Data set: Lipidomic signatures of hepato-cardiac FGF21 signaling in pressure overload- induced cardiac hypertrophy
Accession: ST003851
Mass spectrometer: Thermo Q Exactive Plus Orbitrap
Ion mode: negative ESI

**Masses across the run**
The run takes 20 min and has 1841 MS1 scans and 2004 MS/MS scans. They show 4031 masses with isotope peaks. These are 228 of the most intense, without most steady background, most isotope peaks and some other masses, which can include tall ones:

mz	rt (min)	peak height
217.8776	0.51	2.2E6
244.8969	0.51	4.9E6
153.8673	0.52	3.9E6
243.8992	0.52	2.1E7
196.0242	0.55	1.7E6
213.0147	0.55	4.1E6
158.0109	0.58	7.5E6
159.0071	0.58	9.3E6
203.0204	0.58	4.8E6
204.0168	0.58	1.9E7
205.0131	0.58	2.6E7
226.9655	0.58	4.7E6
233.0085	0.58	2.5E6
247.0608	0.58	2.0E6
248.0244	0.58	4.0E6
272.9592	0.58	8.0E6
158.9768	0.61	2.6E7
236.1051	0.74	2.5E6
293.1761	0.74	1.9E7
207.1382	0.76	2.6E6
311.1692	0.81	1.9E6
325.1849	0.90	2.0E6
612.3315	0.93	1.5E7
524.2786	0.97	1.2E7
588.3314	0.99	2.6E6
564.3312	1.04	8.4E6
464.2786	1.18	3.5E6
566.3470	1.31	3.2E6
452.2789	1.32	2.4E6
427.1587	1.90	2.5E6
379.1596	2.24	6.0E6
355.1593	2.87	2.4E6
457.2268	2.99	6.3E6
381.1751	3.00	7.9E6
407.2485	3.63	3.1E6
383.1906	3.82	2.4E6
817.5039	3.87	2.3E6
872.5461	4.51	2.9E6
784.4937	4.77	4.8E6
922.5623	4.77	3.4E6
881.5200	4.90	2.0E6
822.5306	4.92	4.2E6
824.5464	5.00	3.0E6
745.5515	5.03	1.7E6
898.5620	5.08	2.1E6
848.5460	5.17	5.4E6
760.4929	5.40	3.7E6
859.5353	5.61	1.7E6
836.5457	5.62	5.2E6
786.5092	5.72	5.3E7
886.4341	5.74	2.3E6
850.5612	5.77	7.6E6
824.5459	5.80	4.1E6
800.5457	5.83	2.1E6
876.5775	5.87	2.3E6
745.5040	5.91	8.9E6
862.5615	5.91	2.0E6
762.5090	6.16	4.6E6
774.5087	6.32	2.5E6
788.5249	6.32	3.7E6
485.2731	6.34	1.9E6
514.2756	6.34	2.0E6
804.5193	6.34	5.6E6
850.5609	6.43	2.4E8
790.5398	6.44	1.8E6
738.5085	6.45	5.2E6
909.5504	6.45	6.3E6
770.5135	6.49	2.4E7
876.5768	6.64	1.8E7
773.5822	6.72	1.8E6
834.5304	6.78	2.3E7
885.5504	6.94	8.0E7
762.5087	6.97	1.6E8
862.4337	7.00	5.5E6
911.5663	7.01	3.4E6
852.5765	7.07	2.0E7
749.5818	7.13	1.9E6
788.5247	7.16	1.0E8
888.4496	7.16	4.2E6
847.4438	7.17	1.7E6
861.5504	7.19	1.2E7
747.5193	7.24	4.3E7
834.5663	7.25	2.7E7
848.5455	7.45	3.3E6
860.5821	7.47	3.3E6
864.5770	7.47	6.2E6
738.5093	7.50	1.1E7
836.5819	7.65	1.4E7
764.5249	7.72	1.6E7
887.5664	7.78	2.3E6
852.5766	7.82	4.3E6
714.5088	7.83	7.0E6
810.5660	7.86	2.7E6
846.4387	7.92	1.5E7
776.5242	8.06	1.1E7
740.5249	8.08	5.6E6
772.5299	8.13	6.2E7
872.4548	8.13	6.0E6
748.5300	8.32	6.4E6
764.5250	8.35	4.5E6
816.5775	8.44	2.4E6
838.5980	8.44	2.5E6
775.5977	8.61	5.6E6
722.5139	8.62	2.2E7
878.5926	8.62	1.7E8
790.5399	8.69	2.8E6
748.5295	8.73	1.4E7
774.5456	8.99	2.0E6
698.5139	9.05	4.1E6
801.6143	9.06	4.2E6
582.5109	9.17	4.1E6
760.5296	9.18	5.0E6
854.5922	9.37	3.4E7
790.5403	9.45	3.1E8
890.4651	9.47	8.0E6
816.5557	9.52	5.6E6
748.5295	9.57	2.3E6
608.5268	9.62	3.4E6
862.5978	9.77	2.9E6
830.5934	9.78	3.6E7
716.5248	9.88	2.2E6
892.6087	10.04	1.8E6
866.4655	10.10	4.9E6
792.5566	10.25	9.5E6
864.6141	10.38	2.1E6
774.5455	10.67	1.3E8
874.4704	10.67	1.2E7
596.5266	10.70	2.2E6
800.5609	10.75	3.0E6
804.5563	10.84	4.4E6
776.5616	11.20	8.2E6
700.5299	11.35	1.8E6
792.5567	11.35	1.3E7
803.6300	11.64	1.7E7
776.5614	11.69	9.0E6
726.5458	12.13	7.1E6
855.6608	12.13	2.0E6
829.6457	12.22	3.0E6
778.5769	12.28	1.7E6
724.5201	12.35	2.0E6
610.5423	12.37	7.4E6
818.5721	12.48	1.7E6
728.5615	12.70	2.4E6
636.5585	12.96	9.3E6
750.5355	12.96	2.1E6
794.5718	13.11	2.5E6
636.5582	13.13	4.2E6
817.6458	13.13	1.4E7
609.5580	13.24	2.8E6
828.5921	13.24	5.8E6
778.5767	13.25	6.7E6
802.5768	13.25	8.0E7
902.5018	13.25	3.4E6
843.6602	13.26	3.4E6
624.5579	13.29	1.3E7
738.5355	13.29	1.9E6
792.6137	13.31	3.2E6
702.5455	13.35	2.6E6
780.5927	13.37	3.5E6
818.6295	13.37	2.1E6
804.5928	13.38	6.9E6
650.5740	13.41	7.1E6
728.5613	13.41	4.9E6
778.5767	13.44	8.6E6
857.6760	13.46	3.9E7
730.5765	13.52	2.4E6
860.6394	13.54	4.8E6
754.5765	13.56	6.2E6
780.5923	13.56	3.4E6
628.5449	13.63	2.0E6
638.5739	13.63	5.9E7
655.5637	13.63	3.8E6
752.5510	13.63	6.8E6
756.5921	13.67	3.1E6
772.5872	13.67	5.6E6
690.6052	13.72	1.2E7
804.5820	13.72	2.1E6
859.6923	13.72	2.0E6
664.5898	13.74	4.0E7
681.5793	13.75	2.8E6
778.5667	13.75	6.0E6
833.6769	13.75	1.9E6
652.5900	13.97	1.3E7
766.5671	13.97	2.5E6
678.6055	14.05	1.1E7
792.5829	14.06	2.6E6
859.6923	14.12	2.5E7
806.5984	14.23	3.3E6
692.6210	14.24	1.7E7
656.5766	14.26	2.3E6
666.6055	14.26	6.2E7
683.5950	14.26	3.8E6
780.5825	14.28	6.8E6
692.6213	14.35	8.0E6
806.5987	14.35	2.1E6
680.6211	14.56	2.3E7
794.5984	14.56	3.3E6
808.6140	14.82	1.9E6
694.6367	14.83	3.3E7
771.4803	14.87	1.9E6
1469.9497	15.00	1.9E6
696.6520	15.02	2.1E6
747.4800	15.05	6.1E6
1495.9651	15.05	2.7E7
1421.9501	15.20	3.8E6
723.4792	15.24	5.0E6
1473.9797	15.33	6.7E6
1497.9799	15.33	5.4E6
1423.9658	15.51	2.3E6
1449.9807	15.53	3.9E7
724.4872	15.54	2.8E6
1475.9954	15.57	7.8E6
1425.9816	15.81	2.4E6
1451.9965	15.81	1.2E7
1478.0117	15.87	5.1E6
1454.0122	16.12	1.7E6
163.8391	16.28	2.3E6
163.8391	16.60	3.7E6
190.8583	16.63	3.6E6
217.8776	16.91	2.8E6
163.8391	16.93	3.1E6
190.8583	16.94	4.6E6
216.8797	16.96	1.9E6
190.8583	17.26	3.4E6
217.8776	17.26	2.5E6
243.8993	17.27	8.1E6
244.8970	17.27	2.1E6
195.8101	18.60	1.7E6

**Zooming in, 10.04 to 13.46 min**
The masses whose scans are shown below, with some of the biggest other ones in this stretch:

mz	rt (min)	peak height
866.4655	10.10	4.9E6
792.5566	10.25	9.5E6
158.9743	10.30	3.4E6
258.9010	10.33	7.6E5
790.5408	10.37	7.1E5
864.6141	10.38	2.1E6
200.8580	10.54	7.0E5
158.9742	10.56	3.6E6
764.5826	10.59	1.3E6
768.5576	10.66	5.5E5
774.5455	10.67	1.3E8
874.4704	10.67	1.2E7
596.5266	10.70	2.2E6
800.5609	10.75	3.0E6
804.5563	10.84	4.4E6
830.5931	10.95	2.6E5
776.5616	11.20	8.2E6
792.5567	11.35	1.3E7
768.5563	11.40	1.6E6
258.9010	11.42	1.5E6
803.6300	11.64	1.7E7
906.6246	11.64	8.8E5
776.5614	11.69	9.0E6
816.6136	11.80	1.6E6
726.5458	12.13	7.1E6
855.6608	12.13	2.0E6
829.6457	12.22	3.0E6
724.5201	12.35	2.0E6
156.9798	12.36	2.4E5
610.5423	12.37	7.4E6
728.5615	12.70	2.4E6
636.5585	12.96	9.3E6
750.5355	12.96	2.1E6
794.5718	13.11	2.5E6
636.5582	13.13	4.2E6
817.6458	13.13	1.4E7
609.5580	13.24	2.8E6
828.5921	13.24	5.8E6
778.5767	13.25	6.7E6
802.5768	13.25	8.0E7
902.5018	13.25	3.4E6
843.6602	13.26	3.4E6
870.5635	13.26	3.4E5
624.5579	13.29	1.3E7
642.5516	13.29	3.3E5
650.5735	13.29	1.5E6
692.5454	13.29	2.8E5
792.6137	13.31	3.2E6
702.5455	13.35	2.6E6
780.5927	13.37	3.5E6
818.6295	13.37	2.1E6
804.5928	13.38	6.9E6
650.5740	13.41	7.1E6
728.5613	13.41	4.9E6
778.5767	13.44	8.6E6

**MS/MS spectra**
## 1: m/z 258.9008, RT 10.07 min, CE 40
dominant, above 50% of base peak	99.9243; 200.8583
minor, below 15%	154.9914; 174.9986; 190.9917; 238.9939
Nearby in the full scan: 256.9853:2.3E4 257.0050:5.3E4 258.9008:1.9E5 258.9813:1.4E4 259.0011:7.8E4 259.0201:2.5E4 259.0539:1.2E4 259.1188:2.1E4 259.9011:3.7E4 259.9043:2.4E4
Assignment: Likely inorganic or metal-containing ion. (p = 0.80)

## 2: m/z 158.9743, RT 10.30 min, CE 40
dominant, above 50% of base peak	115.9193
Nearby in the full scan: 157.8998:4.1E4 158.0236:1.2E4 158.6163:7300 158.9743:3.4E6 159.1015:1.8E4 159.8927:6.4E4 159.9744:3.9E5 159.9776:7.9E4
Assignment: Likely inorganic or metal-containing ion. (p = 0.80)

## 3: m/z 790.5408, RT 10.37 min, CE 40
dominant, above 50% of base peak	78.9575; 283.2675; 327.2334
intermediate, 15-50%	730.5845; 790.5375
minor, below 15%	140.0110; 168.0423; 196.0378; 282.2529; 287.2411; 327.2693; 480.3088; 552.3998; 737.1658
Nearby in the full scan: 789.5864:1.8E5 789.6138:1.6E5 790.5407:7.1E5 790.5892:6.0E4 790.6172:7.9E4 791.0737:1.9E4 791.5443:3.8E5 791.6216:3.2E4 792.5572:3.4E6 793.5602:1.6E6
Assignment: Likely formula C45H78NO8P ([M-H]-, ion C45H77NO8P-). Much of the strong signal is not assigned to this ion.

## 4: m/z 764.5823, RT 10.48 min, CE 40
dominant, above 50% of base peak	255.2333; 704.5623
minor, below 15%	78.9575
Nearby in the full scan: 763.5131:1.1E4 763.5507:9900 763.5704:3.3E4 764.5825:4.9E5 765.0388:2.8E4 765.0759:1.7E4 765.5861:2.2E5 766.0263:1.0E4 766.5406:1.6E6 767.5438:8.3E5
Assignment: Likely formula C40H82NO7P ([M+HCOO]-, ion C41H83NO9P-). (p = 0.96).
Peak assignments:
m/z 255.2333 C16H31O2-

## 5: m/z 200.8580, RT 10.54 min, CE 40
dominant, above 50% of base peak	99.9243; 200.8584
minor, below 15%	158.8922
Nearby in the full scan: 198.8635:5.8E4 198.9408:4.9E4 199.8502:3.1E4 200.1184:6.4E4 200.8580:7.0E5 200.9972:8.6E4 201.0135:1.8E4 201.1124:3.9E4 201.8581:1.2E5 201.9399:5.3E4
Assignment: Likely inorganic or metal-containing ion. (p = 0.80)

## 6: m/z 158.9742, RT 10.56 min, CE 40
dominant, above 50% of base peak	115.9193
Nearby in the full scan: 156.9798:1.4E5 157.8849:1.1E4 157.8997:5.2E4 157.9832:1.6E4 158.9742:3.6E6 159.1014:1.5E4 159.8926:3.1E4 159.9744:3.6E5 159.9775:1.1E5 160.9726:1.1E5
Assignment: Likely inorganic or metal-containing ion. (p = 0.80)

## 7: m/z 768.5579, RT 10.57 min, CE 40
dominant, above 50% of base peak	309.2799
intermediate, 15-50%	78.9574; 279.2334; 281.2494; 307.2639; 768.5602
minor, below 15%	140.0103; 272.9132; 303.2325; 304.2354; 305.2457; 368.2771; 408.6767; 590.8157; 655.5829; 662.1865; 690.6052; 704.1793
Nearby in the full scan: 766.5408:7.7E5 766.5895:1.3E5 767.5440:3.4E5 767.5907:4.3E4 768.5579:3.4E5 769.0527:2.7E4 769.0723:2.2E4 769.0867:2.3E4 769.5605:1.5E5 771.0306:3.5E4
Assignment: Level 3: PE 38:3 | C43H80NO8P | [M-H]-. Sum composition; the individual chains are not resolved.
Peak assignments:
m/z 279.2334 C18H31O2-
m/z 281.2494 C18H33O2-
m/z 303.2325 C20H31O2-
m/z 307.2639 C20H35O2-
m/z 309.2799 C20H37O2-
m/z 768.5602 precursor

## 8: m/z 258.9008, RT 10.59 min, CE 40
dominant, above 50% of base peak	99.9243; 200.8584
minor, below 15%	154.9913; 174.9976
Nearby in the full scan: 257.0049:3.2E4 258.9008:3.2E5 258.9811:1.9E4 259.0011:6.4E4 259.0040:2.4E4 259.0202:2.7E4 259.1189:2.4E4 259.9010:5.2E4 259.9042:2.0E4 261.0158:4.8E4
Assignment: Likely inorganic or metal-containing ion. (p = 0.80)

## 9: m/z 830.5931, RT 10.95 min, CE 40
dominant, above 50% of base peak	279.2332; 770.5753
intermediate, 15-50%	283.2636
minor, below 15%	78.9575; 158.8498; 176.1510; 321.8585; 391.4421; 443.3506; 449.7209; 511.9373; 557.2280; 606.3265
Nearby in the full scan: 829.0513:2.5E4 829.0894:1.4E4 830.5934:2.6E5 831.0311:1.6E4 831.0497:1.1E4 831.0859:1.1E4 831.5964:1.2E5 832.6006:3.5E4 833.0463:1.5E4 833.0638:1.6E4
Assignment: Likely formula C44H84NO8P ([M+HCOO]-, ion C45H85NO10P-). (p = 0.97).
Peak assignments:
m/z 279.2332 C18H31O2-
m/z 283.2636 C18H35O2-

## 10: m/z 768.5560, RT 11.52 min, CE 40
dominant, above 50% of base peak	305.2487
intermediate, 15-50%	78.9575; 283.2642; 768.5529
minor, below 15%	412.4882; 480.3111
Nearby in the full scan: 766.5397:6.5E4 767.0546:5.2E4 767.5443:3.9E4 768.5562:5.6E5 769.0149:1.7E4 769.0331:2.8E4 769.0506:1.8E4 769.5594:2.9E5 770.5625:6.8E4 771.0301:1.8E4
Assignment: Likely formula C43H80NO8P ([M-H]-, ion C43H79NO8P-). (p = 0.98). Likely class: Glycerophospholipids.
Peak assignments:
m/z 283.2642 C18H35O2-
m/z 305.2487 C20H33O2-
m/z 768.5529 precursor

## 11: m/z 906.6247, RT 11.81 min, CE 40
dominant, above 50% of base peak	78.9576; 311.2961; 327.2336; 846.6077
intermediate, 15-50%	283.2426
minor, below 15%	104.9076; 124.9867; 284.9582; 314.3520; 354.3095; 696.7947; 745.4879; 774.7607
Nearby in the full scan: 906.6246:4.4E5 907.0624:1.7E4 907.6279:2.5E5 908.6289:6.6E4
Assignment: The ion is C51H89NO10P-.

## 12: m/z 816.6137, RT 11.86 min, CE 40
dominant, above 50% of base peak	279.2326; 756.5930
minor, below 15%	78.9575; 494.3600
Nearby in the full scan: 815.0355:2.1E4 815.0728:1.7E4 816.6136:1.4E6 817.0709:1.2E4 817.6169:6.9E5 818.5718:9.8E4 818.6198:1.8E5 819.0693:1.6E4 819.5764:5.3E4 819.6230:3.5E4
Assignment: Likely formula C44H86NO7P ([M+HCOO]-, ion C45H87NO9P-). (p = 0.97).
Peak assignments:
m/z 279.2326 C18H31O2-
m/z 494.3600 C25H53NO6P-

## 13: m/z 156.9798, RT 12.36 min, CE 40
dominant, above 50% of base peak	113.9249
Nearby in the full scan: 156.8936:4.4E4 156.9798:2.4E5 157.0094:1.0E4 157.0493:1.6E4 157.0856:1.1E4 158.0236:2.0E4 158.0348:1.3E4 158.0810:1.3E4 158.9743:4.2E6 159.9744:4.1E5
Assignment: Likely inorganic or metal-containing ion. (p = 0.80)

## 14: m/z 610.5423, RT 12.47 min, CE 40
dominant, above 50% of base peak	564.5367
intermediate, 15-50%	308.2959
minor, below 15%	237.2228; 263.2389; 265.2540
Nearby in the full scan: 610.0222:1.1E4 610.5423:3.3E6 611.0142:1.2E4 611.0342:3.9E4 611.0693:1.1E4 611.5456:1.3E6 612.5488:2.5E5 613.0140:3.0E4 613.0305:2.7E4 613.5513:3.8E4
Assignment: The ion is C37H72NO5-. (p = 1.00).
Peak assignments:
m/z 237.2228 C16H29O-
m/z 265.2540 C18H33O-
m/z 308.2959 C20H38NO-
m/z 564.5367 C36H70NO3- loss of CH2O2

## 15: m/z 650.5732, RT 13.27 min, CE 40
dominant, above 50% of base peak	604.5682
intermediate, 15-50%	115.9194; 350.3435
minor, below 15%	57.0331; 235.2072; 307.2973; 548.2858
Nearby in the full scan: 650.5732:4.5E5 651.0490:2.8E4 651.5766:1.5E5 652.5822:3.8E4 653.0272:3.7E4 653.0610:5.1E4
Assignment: The ion is C40H76NO5-. (p = 1.00).
Peak assignments:
m/z 235.2072 C16H27O-
m/z 350.3435 C23H44NO-
m/z 604.5682 C39H74NO3- loss of CH2O2

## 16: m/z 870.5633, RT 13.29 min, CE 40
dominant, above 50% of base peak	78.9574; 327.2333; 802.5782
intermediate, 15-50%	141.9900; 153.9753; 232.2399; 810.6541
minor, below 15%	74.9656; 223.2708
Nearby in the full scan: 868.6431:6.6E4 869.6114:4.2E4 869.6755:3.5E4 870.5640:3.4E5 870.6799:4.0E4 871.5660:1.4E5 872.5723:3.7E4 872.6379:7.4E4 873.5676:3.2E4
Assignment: The ion is C48H82NNaO9P-. Another ion of the same compound would help confirm this.

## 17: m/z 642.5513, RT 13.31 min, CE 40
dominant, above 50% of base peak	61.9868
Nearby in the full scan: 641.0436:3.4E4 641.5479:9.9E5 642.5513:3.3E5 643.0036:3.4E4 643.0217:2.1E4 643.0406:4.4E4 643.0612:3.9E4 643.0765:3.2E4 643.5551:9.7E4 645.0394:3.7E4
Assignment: Likely inorganic or metal-containing ion. (p = 0.65)

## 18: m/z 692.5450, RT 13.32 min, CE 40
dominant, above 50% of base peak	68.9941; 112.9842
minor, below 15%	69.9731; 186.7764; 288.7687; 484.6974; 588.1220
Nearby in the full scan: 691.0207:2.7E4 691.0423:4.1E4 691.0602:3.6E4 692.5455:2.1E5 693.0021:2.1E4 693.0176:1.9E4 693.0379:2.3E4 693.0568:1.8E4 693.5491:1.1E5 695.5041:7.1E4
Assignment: Likely inorganic or metal-containing ion. (p = 0.65)

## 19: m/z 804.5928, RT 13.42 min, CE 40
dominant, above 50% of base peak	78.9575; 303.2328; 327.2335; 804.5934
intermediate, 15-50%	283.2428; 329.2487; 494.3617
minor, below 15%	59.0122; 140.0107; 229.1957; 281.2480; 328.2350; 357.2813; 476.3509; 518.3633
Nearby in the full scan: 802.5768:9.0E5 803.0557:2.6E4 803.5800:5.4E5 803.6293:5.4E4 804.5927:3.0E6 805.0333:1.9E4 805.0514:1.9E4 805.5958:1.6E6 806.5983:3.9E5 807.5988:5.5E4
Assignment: Likely formula C47H84NO7P ([M-H]-, ion C47H83NO7P-). (p = 0.95).
Peak assignments:
m/z 140.0107 C6H4O4-•
m/z 229.1957 C17H25-
m/z 281.2480 C18H33O2-
m/z 283.2428 C21H31-
m/z 303.2328 C20H31O2-
m/z 327.2335 C22H31O2-
m/z 329.2487 C22H33O2-
m/z 476.3509 C25H51NO5P-
m/z 494.3617 C25H53NO6P-
m/z 804.5934 precursor

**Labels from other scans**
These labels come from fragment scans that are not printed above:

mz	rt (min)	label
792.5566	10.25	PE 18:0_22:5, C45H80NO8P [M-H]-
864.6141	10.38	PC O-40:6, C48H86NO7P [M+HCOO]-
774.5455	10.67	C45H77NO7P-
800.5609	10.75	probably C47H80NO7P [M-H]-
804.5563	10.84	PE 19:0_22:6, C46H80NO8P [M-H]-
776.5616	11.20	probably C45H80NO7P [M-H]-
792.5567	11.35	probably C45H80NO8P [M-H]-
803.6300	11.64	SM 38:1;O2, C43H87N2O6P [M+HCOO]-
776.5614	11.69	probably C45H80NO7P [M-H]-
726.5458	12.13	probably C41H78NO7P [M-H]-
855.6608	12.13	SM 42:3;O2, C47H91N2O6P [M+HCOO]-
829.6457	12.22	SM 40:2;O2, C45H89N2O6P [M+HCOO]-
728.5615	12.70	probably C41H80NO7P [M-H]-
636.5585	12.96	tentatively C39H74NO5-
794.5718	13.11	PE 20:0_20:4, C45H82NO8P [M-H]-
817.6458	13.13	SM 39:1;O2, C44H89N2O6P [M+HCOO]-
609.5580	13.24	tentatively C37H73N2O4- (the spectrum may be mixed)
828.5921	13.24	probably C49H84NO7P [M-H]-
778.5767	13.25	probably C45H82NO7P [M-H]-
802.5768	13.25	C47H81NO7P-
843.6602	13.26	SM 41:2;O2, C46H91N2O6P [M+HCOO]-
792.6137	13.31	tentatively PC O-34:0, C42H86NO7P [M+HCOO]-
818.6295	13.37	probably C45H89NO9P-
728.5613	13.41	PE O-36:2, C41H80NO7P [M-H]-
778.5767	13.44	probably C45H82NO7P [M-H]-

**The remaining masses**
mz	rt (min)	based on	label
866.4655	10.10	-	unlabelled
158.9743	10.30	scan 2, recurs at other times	probably an inorganic or metal-containing ion (perhaps background, or a peak's tail)
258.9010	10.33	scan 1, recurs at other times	probably an inorganic or metal-containing ion (perhaps background, or a peak's tail)
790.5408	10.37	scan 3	probably C45H78NO8P [M-H]- (the spectrum may be mixed)
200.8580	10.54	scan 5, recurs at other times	probably an inorganic or metal-containing ion (perhaps background, or a peak's tail)
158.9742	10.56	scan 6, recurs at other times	probably an inorganic or metal-containing ion (perhaps background, or a peak's tail)
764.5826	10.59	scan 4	probably C40H82NO7P [M+HCOO]-
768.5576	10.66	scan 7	PE 38:3, C43H80NO8P [M-H]-
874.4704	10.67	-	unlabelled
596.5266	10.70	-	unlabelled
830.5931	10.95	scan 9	probably C44H84NO8P [M+HCOO]-
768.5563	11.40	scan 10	probably C43H80NO8P [M-H]-
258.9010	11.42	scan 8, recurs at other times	probably an inorganic or metal-containing ion (perhaps background, or a peak's tail)
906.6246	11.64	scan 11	probably C51H89NO10P-
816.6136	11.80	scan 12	probably C44H86NO7P [M+HCOO]-
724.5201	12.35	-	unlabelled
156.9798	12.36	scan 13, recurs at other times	probably an inorganic or metal-containing ion (perhaps background, or a peak's tail)
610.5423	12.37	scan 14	C37H72NO5-
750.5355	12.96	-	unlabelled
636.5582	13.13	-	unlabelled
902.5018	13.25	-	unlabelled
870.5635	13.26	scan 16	probably C48H82NNaO9P-
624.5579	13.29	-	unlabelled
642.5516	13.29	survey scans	probably an isotope peak of 641.5480
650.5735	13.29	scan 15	C40H76NO5-
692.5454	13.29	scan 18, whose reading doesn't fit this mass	unlabelled
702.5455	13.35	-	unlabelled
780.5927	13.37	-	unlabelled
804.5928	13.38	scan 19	probably C47H84NO7P [M-H]-
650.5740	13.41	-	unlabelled